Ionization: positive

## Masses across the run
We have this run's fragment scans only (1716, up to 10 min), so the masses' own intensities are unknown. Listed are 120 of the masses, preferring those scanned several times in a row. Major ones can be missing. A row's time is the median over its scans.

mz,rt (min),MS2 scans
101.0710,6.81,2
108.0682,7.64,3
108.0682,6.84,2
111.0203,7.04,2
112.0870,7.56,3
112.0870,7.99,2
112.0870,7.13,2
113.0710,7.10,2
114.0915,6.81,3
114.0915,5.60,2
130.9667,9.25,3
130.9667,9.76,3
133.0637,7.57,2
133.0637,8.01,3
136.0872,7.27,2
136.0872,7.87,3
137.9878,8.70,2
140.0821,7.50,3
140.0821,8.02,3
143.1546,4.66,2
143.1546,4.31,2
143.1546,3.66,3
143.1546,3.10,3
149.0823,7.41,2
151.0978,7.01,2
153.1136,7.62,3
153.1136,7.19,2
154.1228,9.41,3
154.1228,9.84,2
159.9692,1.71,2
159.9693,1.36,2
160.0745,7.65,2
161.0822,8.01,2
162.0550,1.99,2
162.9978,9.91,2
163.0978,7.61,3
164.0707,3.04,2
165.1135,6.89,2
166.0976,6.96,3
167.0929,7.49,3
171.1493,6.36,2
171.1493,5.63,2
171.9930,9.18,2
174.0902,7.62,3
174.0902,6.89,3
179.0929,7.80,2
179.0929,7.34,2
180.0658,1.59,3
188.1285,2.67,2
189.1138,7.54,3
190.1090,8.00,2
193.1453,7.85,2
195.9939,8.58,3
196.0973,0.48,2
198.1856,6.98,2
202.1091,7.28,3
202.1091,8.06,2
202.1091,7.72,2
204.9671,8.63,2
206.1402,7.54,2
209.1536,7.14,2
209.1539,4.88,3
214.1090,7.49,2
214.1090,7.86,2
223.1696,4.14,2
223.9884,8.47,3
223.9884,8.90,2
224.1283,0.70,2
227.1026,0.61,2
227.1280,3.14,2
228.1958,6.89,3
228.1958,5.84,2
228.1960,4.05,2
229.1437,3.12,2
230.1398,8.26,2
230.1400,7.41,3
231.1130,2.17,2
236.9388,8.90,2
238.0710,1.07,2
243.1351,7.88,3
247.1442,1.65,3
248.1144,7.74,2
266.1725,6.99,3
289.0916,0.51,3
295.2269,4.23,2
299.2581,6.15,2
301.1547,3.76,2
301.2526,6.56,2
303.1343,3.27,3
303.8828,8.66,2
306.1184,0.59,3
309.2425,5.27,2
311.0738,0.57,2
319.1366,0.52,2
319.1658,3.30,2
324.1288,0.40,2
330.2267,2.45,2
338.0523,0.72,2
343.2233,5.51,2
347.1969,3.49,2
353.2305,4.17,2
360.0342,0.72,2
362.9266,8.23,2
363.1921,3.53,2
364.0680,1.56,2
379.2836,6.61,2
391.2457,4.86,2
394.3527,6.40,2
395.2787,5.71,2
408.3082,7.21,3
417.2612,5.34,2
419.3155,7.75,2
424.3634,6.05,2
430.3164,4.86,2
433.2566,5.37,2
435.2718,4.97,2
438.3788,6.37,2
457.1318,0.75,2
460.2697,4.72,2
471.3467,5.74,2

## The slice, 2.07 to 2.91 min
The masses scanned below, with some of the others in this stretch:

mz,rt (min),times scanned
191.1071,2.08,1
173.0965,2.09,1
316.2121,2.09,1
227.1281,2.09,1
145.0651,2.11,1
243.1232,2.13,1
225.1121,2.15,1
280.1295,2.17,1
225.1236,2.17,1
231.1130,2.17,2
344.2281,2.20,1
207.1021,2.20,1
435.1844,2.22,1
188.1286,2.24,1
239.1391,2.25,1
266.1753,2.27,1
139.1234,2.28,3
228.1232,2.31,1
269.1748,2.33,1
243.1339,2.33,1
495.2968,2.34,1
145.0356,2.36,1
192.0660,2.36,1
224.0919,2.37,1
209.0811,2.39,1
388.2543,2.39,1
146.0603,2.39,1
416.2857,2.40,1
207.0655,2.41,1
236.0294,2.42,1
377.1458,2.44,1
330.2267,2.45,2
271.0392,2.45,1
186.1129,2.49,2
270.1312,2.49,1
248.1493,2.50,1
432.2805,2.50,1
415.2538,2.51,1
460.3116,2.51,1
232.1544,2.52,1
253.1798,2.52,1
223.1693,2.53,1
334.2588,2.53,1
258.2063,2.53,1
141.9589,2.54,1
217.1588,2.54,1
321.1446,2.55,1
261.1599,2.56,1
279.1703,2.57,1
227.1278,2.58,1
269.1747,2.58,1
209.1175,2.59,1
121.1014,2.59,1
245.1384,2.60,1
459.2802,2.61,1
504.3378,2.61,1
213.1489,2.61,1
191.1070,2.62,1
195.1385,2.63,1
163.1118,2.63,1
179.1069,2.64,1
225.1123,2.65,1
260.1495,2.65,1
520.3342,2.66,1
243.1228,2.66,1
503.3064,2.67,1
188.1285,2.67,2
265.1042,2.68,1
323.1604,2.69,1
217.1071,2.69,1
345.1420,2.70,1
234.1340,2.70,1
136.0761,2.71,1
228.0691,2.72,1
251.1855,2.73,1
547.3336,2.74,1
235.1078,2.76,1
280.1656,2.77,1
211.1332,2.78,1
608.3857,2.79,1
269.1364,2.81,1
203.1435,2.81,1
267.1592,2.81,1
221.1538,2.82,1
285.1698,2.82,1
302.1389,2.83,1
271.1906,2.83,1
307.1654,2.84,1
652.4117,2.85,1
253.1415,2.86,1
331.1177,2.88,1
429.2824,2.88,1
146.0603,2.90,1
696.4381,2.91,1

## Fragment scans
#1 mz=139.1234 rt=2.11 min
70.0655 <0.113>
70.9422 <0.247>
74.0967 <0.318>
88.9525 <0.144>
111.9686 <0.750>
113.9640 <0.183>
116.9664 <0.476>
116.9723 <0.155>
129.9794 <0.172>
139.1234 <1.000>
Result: Ion formula probably C8H15N2+. This spectrum alone may not be enough to confirm it. Some main peaks are unassigned, so the spectrum may be mixed.

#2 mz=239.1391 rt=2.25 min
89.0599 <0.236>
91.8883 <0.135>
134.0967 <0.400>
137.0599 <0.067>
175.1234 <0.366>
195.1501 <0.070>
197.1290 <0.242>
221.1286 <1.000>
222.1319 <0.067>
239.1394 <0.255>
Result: Likely formula C12H18N2O3 ([M+H]+, ion C12H19N2O3+). (p = 0.88). Likely class: Carboxylic acids and derivatives.
Fragment ions:
239.1394 precursor
221.1286 C12H17N2O2+
197.1290 C10H17N2O2+
195.1501 C11H19N2O+
175.1234 C11H15N2+
137.0599 C8H9O2+
134.0967 C9H12N+

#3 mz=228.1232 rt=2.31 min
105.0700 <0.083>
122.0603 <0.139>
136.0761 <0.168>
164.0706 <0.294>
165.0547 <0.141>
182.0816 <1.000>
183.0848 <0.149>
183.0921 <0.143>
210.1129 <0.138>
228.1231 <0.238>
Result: Composition C11H18NO4+; not identified further. (p = 1.00).
Fragment ions:
228.1231 precursor
210.1129 C11H16NO3+
182.0816 C9H12NO3+
165.0547 C9H9O3+
164.0706 C9H10NO2+
136.0761 C8H10NO+
122.0603 C7H8NO+
105.0700 C8H9+

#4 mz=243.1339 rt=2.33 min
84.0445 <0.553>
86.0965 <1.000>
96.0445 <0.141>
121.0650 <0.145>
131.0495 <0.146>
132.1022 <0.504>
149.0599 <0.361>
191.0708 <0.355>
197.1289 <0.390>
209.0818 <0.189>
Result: Likely formula C11H18N2O4 ([M+H]+, ion C11H19N2O4+). (p = 0.91).
Ranked candidates for C11H18N2O4 [M+H]+:
CC(C)CC1NC(=O)C(CCC(=O)O)NC1=O (21%)
Pyroglutamylleucine, CC(C)CC(NC(=O)C1CCC(=O)N1)C(=O)O (7%)
not listed (72%)
Fragment ions:
197.1289 C10H17N2O2+
149.0599 C9H9O2+
132.1022 C6H14NO2+
131.0495 C9H7O+
121.0650 C8H9O+
96.0445 C5H6NO+
86.0965 C5H12N+
84.0445 C4H6NO+

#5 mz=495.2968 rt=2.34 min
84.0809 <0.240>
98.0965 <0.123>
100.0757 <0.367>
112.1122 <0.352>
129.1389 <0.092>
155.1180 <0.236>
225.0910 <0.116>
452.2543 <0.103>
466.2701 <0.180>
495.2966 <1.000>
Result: Likely formula C28H38N4O4 ([M+H]+, ion C28H39N4O4+). (p = 0.95).
Ranked candidates for C28H38N4O4 [M+H]+:
O=C1CC2NCCCNCCCCN(CCCN1)C(=O)CCc1ccc(O)c(c1)Oc1ccc2cc1 (in silico) (17%)
O=C1CC2NCCCNCCCCN(CCCN1)C(=O)C(Cc1ccc(O)cc1)c1cc2ccc1O (in silico) (3%)
not listed (80%)
Fragment ions:
495.2966 precursor
466.2701 C27H36N3O4+
452.2543 C26H34N3O4+
225.0910 C15H13O2+
155.1180 C8H15N2O+
129.1389 C7H17N2+
112.1122 C7H14N+
100.0757 C5H10NO+
98.0965 C6H12N+
84.0809 C5H10N+

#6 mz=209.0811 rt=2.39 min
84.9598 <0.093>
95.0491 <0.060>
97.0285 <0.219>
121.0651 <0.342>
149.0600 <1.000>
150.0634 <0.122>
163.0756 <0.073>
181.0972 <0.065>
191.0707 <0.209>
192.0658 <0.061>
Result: Composition C11H13O4+; not identified further. (p = 1.00).
Fragment ions:
191.0707 C11H11O3+
163.0756 C10H11O2+
149.0600 C9H9O2+
121.0651 C8H9O+
97.0285 C5H5O2+
95.0491 C6H7O+

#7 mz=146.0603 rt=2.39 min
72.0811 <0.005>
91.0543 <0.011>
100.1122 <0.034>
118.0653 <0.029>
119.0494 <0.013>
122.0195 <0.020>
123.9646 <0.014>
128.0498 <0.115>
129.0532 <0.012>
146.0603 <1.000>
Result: Composition C9H8NO+; not identified further. (p = 0.99).
Fragment ions:
146.0603 precursor
128.0498 C9H6N+
119.0494 C8H7O+
118.0653 C8H8N+
91.0543 C7H7+

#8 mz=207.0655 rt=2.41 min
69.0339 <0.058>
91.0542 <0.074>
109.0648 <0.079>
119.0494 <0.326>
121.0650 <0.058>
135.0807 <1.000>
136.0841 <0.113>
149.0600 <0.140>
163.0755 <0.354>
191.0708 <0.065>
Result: Composition C11H11O4+; not identified further. (p = 0.93).
Fragment ions:
163.0755 C10H11O2+
149.0600 C9H9O2+
135.0807 C9H11O+
121.0650 C8H9O+
119.0494 C8H7O+
109.0648 C7H9O+
91.0542 C7H7+
69.0339 C4H5O+

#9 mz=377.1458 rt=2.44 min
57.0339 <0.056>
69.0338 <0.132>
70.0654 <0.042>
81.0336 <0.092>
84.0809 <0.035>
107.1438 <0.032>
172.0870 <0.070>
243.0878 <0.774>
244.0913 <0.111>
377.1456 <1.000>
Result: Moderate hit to Riboflavin, Cc1cc2nc3c(=O)[nH]c(=O)nc-3n(CC(O)C(O)C(O)CO)c2cc1C; C17H20N4O6 as [M+H]+. The formula is firmer than the structure.
Fragment ions:
377.1456 precursor
243.0878 C12H11N4O2+
172.0870 C10H10N3+
81.0336 C5H5O+
69.0338 C4H5O+
57.0339 C3H5O+

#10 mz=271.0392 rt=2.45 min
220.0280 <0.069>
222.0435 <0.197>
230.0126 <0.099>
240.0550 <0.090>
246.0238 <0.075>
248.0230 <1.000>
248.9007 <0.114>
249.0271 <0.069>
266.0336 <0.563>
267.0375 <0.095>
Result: Likely metal adduct ion. (p = 0.66)

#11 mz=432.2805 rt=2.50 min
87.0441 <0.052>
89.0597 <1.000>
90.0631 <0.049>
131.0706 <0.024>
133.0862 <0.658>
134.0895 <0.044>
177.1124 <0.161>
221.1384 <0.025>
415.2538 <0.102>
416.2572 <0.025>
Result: [M+NH4]+ of C18H38O10, probably Nonaethylene glycol, OCCOCCOCCOCCOCCOCCOCCOCCOCCO. (p = 0.88).
Ranked candidates for C18H38O10 [M+NH4]+:
Nonaethylene glycol, OCCOCCOCCOCCOCCOCCOCCOCCOCCO (88%)
not listed (12%)
Fragment ions:
415.2538 C18H39O10+
177.1124 C8H17O4+ (*CCOCCOCCOCCO)
133.0862 C6H13O3+ (*CCOCCOCCO)
89.0597 C4H9O2+ (*CCOCCO)
87.0441 C4H7O2+

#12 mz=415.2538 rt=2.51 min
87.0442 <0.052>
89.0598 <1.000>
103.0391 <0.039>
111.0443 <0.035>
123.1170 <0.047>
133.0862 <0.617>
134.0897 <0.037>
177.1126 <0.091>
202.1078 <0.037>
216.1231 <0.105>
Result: Comes out with scan 11, and the two masses fit one molecule, C18H38O10, as [M+NH4]+ there and [M+H]+ here. Level 3: C18H38O10 | [M+H]+ | Nonaethylene glycol or isomer | O(CCOCCOCCOCCO)CCOCCOCCOCCOCCO.
Fragment ions:
177.1126 C8H17O4+
133.0862 C6H13O3+
89.0598 C4H9O2+
87.0442 C4H7O2+

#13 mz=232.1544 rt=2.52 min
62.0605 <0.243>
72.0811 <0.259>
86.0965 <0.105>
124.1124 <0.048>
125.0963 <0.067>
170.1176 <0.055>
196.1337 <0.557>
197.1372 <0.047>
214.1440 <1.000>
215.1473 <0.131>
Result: Composition C11H22NO4+; not identified further. (p = 0.99).
Fragment ions:
214.1440 C11H20NO3+
196.1337 C11H18NO2+
170.1176 C9H16NO2+
125.0963 C8H13O+
124.1124 C8H14N+
86.0965 C5H12N+
72.0811 C4H10N+
62.0605 C2H8NO+

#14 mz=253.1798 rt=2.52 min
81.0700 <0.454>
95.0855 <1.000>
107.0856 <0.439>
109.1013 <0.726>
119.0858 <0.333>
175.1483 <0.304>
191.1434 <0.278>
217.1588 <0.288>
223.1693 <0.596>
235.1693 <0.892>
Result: Composition C15H25O3+; not identified further. (p = 1.00).
Fragment ions:
235.1693 C15H23O2+
223.1693 C14H23O2+
217.1588 C15H21O+
191.1434 C13H19O+
175.1483 C13H19+
119.0858 C9H11+
109.1013 C8H13+
107.0856 C8H11+
95.0855 C7H11+
81.0700 C6H9+

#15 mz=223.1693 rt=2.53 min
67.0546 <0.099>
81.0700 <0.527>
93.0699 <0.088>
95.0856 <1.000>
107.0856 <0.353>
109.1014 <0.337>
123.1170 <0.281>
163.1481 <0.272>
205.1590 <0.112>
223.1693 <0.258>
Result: Composition C14H23O2+; not identified further. (p = 1.00).
Fragment ions:
223.1693 precursor
205.1590 C14H21O+
163.1481 C12H19+
123.1170 C9H15+
109.1014 C8H13+
107.0856 C8H11+
95.0856 C7H11+
93.0699 C7H9+
81.0700 C6H9+
67.0546 C5H7+

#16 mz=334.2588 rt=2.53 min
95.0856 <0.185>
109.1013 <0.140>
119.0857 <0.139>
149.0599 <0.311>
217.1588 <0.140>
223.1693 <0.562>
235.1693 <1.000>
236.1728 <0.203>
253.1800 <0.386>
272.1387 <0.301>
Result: Likely formula C17H32O5 ([M+NH4]+, ion C17H36NO5+). (p = 0.74).
Fragment ions:
253.1800 C15H25O3+
235.1693 C15H23O2+
223.1693 C14H23O2+
217.1588 C15H21O+
149.0599 C9H9O2+
119.0857 C9H11+
109.1013 C8H13+
95.0856 C7H11+

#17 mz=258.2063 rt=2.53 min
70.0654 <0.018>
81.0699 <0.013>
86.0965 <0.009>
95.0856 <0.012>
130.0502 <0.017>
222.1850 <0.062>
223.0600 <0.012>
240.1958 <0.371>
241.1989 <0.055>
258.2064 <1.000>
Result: Likely formula C14H27NO3 ([M+H]+, ion C14H28NO3+). (p = 0.93).
Ranked candidates for C14H27NO3 [M+H]+:
CC1NC(CCCCCCCC(=O)O)CCC1O (21%)
not listed (79%)
Fragment ions:
258.2064 precursor
240.1958 C14H26NO2+
222.1850 C14H24NO+
130.0502 C5H8NO3+
70.0654 C4H8N+

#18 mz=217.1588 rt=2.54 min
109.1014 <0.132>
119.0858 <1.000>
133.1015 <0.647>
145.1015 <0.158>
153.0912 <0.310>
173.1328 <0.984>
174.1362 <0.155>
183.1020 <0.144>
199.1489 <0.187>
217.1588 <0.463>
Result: Composition C15H21O+; not identified further. (p = 1.00).
Fragment ions:
217.1588 precursor
199.1489 C15H19+
173.1328 C13H17+
145.1015 C11H13+
133.1015 C10H13+
119.0858 C9H11+
109.1014 C8H13+

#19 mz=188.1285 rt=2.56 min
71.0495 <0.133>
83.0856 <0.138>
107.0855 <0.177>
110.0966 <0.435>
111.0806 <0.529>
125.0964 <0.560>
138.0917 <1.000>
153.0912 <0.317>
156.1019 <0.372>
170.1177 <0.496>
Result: Composition C9H18NO3+; not identified further. (p = 0.96).
Fragment ions:
170.1177 C9H16NO2+
156.1019 C8H14NO2+
153.0912 C9H13O2+
138.0917 C8H12NO+
125.0964 C8H13O+
111.0806 C7H11O+
110.0966 C7H12N+
107.0855 C8H11+
83.0856 C6H11+
71.0495 C4H7O+

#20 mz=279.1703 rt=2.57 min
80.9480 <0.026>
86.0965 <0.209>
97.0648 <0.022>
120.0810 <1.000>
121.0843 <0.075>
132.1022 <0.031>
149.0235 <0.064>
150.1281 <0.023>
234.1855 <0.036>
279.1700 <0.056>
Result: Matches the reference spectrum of H-Phe-Leu-OH. Formula C15H22N2O3, ion [M+H]+, structure C(N)(Cc1ccccc1)C(=O)NC(CC(C)C)C(=O)O. Alternative with the same formula: Phenylalanylisoleucine (CCC(C)C(NC(=O)C(N)Cc1ccccc1)C(=O)O).
Fragment ions:
279.1700 precursor
132.1022 C6H14NO2+
120.0810 C8H10N+
86.0965 C5H12N+

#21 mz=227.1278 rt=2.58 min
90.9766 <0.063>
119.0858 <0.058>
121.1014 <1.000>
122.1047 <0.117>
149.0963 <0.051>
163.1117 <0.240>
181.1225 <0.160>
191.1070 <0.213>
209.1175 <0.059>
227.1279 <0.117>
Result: Composition C12H19O4+; not identified further. (p = 1.00).
Fragment ions:
227.1279 precursor
209.1175 C12H17O3+
191.1070 C12H15O2+
181.1225 C11H17O2+
163.1117 C11H15O+
149.0963 C10H13O+
121.1014 C9H13+
119.0858 C9H11+

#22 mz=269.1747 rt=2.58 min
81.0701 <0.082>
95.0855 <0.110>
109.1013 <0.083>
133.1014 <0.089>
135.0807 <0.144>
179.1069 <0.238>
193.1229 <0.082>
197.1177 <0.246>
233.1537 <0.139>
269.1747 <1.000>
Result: Likely formula C15H24O4 ([M+H]+, ion C15H25O4+). (p = 0.85).
Fragment ions:
269.1747 precursor
233.1537 C15H21O2+
197.1177 C11H17O3+
193.1229 C12H17O2+
179.1069 C11H15O2+
135.0807 C9H11O+
133.1014 C10H13+
109.1013 C8H13+
95.0855 C7H11+
81.0701 C6H9+

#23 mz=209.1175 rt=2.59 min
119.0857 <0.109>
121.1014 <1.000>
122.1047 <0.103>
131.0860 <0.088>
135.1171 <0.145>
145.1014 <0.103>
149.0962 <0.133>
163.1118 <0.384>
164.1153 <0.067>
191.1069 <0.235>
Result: Composition C12H17O3+; not identified further. (p = 1.00).
Fragment ions:
191.1069 C12H15O2+
163.1118 C11H15O+
149.0962 C10H13O+
145.1014 C11H13+
135.1171 C10H15+
131.0860 C10H11+
121.1014 C9H13+
119.0857 C9H11+

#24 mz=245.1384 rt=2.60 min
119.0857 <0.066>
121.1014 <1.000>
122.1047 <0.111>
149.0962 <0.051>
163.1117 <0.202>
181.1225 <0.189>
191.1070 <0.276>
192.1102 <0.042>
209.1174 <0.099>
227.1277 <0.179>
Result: Likely formula C12H20O5 ([M+H]+, ion C12H21O5+). (p = 0.99).
Fragment ions:
227.1277 C12H19O4+
209.1174 C12H17O3+
191.1070 C12H15O2+
181.1225 C11H17O2+
163.1117 C11H15O+
149.0962 C10H13O+
121.1014 C9H13+
119.0857 C9H11+

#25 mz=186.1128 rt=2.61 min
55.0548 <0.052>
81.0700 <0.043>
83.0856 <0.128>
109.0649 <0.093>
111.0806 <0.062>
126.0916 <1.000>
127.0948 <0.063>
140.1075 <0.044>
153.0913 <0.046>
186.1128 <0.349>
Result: Composition C9H16NO3+; not identified further. (p = 0.99).
Fragment ions:
186.1128 precursor
140.1075 C8H14NO+
126.0916 C7H12NO+
111.0806 C7H11O+
109.0649 C7H9O+
83.0856 C6H11+
81.0700 C6H9+
55.0548 C4H7+

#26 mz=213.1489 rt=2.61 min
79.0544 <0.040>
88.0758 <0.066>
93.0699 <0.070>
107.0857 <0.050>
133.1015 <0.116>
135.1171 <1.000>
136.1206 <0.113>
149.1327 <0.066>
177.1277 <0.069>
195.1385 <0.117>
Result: Composition C12H21O3+; not identified further. (p = 1.00).
Fragment ions:
195.1385 C12H19O2+
177.1277 C12H17O+
149.1327 C11H17+
135.1171 C10H15+
133.1015 C10H13+
107.0857 C8H11+
93.0699 C7H9+
79.0544 C6H7+

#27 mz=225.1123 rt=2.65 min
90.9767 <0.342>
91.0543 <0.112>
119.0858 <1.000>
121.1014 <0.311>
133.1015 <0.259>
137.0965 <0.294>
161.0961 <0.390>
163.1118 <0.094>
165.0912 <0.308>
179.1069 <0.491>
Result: Composition C12H17O4+; not identified further. (p = 1.00).
Fragment ions:
179.1069 C11H15O2+
165.0912 C10H13O2+
163.1118 C11H15O+
161.0961 C11H13O+
137.0965 C9H13O+
133.1015 C10H13+
121.1014 C9H13+
119.0858 C9H11+
91.0543 C7H7+

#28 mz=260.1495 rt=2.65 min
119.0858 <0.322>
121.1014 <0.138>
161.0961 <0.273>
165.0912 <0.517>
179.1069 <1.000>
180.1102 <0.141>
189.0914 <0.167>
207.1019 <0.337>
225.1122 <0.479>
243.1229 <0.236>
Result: Composition C12H22NO5+; not identified further. (p = 1.00).
Fragment ions:
243.1229 C12H19O5+
225.1122 C12H17O4+
207.1019 C12H15O3+
189.0914 C12H13O2+
179.1069 C11H15O2+
165.0912 C10H13O2+
161.0961 C11H13O+
121.1014 C9H13+
119.0858 C9H11+

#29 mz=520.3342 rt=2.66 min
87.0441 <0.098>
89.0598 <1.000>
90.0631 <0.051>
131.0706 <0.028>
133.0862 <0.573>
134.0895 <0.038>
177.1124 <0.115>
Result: Neutral formula C22H46O12 ([M+NH4]+); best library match undecaethylene glycol, SMILES OCCOCCOCCOCCOCCOCCOCCOCCOCCOCCOCCO.
Fragment ions:
177.1124 C8H17O4+ (*CCOCCOCCOCCO)
133.0862 C6H13O3+ (*CCOCCOCCO)
131.0706 C6H11O3+
89.0598 C4H9O2+ (*CCOCCO)
87.0441 C4H7O2+

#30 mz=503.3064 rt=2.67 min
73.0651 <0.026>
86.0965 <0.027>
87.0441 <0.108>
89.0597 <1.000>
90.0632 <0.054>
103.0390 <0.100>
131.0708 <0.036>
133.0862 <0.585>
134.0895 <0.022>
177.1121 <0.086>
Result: Comes out with scan 29, and the two masses fit one molecule, C22H46O12, as [M+NH4]+ there and [M+H]+ here. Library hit: undecaethylene glycol; C22H46O12; [M+H]+; OCCOCCOCCOCCOCCOCCOCCOCCOCCOCCOCCO.
Fragment ions:
177.1121 C8H17O4+ (*CCOCCOCCOCCO)
133.0862 C6H13O3+ (*CCOCCOCCO)
131.0708 C6H11O3+
89.0597 C4H9O2+ (*CCOCCO)
87.0441 C4H7O2+

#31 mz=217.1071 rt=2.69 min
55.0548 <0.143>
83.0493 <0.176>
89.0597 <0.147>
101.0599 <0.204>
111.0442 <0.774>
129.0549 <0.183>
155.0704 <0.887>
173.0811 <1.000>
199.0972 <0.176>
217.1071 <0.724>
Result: Composition C10H17O5+; not identified further. (p = 0.99).
Fragment ions:
217.1071 precursor
199.0972 C10H15O4+
173.0811 C8H13O4+
155.0704 C8H11O3+
129.0549 C6H9O3+
111.0442 C6H7O2+
101.0599 C5H9O2+
89.0597 C4H9O2+
83.0493 C5H7O+
55.0548 C4H7+

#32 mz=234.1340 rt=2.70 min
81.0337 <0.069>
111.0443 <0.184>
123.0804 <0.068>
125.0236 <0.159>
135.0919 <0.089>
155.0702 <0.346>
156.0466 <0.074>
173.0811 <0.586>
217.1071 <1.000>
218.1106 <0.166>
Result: Composition C10H20NO5+; not identified further. (p = 1.00).
Fragment ions:
217.1071 C10H17O5+
173.0811 C8H13O4+
155.0702 C8H11O3+
125.0236 C6H5O3+
123.0804 C8H11O+
111.0443 C6H7O2+
81.0337 C5H5O+

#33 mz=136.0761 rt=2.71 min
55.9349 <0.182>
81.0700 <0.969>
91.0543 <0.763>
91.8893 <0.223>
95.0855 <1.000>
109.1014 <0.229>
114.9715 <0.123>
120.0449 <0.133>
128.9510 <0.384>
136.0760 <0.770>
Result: Composition C8H10NO+; not identified further.

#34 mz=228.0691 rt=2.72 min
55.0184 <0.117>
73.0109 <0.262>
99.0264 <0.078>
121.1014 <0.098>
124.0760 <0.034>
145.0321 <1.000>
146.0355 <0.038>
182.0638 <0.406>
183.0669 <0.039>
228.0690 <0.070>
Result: Composition C10H14NO3S+; not identified further. (p = 0.96).
Ranked candidates for C10H13NO3S [M+H]+:
C=CCSCC(NC(=O)C#CC)C(=O)O (in silico) (13%)
not listed (87%)
Fragment ions:
228.0690 precursor
182.0638 C9H12NOS+
145.0321 C6H9O2S+
121.1014 C9H13+
99.0264 C5H7S+
73.0109 C3H5S+
55.0184 C3H3O+

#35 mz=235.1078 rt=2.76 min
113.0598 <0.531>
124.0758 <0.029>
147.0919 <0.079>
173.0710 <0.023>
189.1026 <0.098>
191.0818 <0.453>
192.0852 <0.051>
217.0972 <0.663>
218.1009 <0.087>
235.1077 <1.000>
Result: Composition C12H15N2O3+; not identified further. (p = 1.00).
Fragment ions:
235.1077 precursor
217.0972 C12H13N2O2+
191.0818 C10H11N2O2+
189.1026 C11H13N2O+
147.0919 C9H11N2+
124.0758 C7H10NO+
113.0598 C6H9O2+

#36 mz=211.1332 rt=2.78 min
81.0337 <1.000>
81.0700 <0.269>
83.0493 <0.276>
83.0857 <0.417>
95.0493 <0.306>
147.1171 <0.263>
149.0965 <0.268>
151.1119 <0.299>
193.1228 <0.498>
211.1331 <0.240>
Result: Composition C12H19O3+; not identified further. (p = 1.00).
Fragment ions:
211.1331 precursor
193.1228 C12H17O2+
151.1119 C10H15O+
149.0965 C10H13O+
147.1171 C11H15+
95.0493 C6H7O+
83.0857 C6H11+
83.0493 C5H7O+
81.0700 C6H9+
81.0337 C5H5O+

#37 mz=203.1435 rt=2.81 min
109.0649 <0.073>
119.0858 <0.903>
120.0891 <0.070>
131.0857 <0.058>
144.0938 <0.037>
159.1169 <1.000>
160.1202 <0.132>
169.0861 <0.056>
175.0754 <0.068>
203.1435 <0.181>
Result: Composition C14H19O+; not identified further. (p = 0.99).
Fragment ions:
203.1435 precursor
159.1169 C12H15+
131.0857 C10H11+
119.0858 C9H11+
109.0649 C7H9O+

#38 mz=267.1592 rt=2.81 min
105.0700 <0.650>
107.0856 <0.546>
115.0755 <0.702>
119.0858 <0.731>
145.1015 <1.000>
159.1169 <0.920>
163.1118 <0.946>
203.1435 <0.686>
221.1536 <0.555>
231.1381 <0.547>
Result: Composition C15H23O4+; not identified further. (p = 1.00).
Fragment ions:
231.1381 C15H19O2+
221.1536 C14H21O2+
203.1435 C14H19O+
163.1118 C11H15O+
159.1169 C12H15+
145.1015 C11H13+
119.0858 C9H11+
115.0755 C6H11O2+
107.0856 C8H11+
105.0700 C8H9+

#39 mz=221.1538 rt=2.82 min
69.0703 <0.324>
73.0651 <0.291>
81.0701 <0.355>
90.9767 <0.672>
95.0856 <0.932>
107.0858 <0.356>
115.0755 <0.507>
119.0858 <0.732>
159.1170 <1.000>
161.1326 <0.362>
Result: Composition C14H21O2+; not identified further. (p = 1.00).
Fragment ions:
161.1326 C12H17+
159.1170 C12H15+
119.0858 C9H11+
115.0755 C6H11O2+
107.0858 C8H11+
95.0856 C7H11+
81.0701 C6H9+
73.0651 C4H9O+
69.0703 C5H9+

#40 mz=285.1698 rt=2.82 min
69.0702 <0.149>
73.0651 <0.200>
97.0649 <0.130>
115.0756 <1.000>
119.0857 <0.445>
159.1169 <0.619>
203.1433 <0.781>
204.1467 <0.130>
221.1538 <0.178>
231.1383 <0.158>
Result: Composition C15H25O5+; not identified further. (p = 0.99).
Fragment ions:
231.1383 C15H19O2+
221.1538 C14H21O2+
203.1433 C14H19O+
159.1169 C12H15+
119.0857 C9H11+
115.0756 C6H11O2+
97.0649 C6H9O+
73.0651 C4H9O+
69.0702 C5H9+

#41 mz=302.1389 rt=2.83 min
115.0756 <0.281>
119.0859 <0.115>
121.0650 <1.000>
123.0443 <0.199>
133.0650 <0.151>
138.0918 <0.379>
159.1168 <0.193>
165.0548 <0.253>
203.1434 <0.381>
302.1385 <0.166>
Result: Composition C17H20NO4+; not identified further. (p = 1.00).
Fragment ions:
302.1385 precursor
203.1434 C14H19O+
165.0548 C9H9O3+
159.1168 C12H15+
138.0918 C8H12NO+
133.0650 C9H9O+
123.0443 C7H7O2+
121.0650 C8H9O+
119.0859 C9H11+
115.0756 C6H11O2+

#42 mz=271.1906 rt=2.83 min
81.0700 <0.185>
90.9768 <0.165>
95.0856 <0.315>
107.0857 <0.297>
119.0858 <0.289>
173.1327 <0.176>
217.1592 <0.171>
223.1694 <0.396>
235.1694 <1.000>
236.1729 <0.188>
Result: Likely formula C15H26O4 ([M+H]+, ion C15H27O4+). (p = 0.88).
Ranked candidates for C15H26O4 [M+H]+:
CC1CCC2C(C)(C)CC(C)(CO)C2(O)C1C(=O)O (5%)
CC1(CO)C(O)CCC2(C)C1CCCC21OCCO1 (5%)
not listed (90%)
Fragment ions:
235.1694 C15H23O2+
223.1694 C14H23O2+
217.1592 C15H21O+
173.1327 C13H17+
119.0858 C9H11+
107.0857 C8H11+
95.0856 C7H11+
81.0700 C6H9+

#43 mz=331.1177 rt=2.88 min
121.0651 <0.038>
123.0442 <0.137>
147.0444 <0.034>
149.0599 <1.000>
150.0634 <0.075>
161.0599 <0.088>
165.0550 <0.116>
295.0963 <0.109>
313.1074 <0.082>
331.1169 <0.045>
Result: Likely formula C18H18O6 ([M+H]+, ion C18H19O6+). (p = 0.97).
Ranked candidates for C18H18O6 [M+H]+:
3,4-bis[(3,4-dihydroxyphenyl)methyl]oxolan-2-one, O=C1OCC(Cc2ccc(O)c(O)c2)C1Cc1ccc(O)c(O)c1 (13%)
O=C1OCC(Cc2cc(O)cc(O)c2)C1Cc1cc(O)cc(O)c1 (in silico) (6%)
not listed (81%)
Fragment ions:
331.1169 precursor
313.1074 C18H17O5+
295.0963 C18H15O4+
165.0550 C9H9O3+
161.0599 C10H9O2+
149.0599 C9H9O2+
123.0442 C7H7O2+

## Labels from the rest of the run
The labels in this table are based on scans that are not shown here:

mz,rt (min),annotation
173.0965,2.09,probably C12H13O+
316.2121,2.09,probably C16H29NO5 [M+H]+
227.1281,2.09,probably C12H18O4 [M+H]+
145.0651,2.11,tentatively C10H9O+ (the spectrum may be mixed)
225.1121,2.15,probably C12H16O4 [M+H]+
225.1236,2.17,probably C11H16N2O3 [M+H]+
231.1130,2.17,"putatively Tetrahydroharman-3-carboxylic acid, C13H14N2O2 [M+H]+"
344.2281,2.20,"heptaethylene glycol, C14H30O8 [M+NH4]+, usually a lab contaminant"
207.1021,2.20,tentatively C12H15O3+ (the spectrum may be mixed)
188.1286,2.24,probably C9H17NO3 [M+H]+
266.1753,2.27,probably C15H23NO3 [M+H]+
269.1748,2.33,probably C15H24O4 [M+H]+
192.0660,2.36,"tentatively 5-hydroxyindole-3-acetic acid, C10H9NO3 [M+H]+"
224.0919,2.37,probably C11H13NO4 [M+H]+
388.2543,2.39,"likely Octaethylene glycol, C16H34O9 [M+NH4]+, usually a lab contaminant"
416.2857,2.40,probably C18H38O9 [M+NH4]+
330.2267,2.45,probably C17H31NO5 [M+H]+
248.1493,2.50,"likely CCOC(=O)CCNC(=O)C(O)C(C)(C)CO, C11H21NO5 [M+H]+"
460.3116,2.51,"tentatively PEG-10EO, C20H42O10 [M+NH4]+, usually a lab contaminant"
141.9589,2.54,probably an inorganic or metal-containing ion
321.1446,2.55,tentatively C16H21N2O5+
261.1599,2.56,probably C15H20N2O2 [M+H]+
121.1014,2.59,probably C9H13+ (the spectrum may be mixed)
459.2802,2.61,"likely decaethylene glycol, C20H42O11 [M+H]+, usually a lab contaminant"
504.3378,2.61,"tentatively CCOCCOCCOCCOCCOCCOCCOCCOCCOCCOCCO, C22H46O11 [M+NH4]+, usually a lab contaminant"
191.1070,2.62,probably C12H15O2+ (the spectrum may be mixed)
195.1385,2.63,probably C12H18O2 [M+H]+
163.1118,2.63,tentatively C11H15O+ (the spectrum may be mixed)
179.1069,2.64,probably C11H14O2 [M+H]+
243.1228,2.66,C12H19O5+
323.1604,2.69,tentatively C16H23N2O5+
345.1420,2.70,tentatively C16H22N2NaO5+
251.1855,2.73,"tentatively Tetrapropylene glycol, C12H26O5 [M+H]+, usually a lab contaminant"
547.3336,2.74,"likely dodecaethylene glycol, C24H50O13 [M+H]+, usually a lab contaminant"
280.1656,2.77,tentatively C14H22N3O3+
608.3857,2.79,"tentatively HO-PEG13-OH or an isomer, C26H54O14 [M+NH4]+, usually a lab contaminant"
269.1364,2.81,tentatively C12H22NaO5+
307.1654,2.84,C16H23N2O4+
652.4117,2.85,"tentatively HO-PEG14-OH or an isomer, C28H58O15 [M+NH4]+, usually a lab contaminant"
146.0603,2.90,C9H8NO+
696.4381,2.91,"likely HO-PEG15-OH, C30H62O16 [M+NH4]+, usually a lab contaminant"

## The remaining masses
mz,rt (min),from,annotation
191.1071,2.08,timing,probably [M+H-2H2O]+ of the molecule that gives 227.1281 (C12H18O4)
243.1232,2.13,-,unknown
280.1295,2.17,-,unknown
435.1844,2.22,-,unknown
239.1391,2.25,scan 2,probably C12H18N2O3 [M+H]+
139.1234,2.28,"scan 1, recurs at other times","tentatively C8H15N2+ (the spectrum may be mixed) (perhaps background, or a peak's tail)"
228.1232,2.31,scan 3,C11H18NO4+
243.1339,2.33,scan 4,probably C11H18N2O4 [M+H]+
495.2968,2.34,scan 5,probably C28H38N4O4 [M+H]+
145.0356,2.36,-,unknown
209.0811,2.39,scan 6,C11H13O4+
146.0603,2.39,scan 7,C9H8NO+
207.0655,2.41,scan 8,C11H11O4+
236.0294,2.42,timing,probably [M+2Na-H]+ of the molecule that gives 192.0660 (tentatively 5-hydroxyindole-3-acetic acid)
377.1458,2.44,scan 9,"tentatively Riboflavin or an isomer, C17H20N4O6 [M+H]+"
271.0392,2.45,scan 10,probably a metal adduct ion
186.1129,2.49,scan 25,C9H16NO3+
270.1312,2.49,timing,probably [M+Na]+ of the molecule that gives 248.1493 (likely CCOC(=O)CCNC(=O)C(O)C(C)(C)CO)
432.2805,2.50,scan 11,"likely Nonaethylene glycol, C18H38O10 [M+NH4]+, usually a lab contaminant"
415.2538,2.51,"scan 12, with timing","probably [M+H]+ of the molecule that gives 432.2805 (likely Nonaethylene glycol), usually a lab contaminant"
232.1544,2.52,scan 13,C11H22NO4+
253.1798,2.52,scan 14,C15H25O3+
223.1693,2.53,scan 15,C14H23O2+
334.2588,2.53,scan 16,probably C17H32O5 [M+NH4]+
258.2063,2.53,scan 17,probably C14H27NO3 [M+H]+
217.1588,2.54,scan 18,C15H21O+
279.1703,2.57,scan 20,"putatively H-Phe-Leu-OH or an isomer, C15H22N2O3 [M+H]+"
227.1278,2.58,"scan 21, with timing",probably [M+H-H2O]+ of the molecule that gives 245.1384 (C12H20O5)
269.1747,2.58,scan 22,probably C15H24O4 [M+H]+
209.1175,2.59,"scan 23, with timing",probably [M+H-2H2O]+ of the molecule that gives 245.1384 (C12H20O5)
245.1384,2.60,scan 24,probably C12H20O5 [M+H]+
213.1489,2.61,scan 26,C12H21O3+
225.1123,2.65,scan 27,C12H17O4+
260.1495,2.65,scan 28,C12H22NO5+
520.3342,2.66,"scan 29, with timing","probably [M+NH4]+ of the molecule that gives 503.3064 (putatively undecaethylene glycol), usually a lab contaminant"
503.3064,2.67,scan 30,"putatively undecaethylene glycol, C22H46O12 [M+H]+, usually a lab contaminant"
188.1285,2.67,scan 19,C9H18NO3+
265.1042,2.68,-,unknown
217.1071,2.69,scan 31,C10H17O5+
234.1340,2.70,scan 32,C10H20NO5+
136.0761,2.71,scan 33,probably C8H10NO+
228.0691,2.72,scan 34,C10H14NO3S+
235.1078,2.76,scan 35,C12H15N2O3+
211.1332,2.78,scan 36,C12H19O3+
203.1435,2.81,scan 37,C14H19O+
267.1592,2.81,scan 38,C15H23O4+
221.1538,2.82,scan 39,C14H21O2+
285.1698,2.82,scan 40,C15H25O5+
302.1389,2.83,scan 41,C17H20NO4+
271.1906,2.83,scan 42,probably C15H26O4 [M+H]+
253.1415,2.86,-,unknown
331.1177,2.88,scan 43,probably C18H18O6 [M+H]+
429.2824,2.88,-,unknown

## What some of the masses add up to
- At 2.09 min, 2 masses probably come from one molecule, C12H18O4: 227.1281 [M+H]+ and 191.1071 [M+H-2H2O]+.
- At 2.36 min, 2 masses probably come from one molecule, tentatively 5-hydroxyindole-3-acetic acid (C10H9NO3): 192.0660 [M+H]+ and 236.0294 [M+2Na-H]+.
- At 2.50 min, 2 masses probably come from one molecule, likely CCOC(=O)CCNC(=O)C(O)C(C)(C)CO (C11H21NO5): 248.1493 [M+H]+ and 270.1312 [M+Na]+.
- At 2.50 min, 2 masses probably come from one molecule, likely Nonaethylene glycol (C18H38O10), usually a lab contaminant: 432.2805 [M+NH4]+ and 415.2538 [M+H]+.
- At 2.60 min, 3 masses probably come from one molecule, C12H20O5: 245.1384 [M+H]+, 227.1278 [M+H-H2O]+ and 209.1175 [M+H-2H2O]+.
- At 2.67 min, 2 masses probably come from one molecule, putatively undecaethylene glycol (C22H46O12), usually a lab contaminant: 503.3064 [M+H]+ and 520.3342 [M+NH4]+.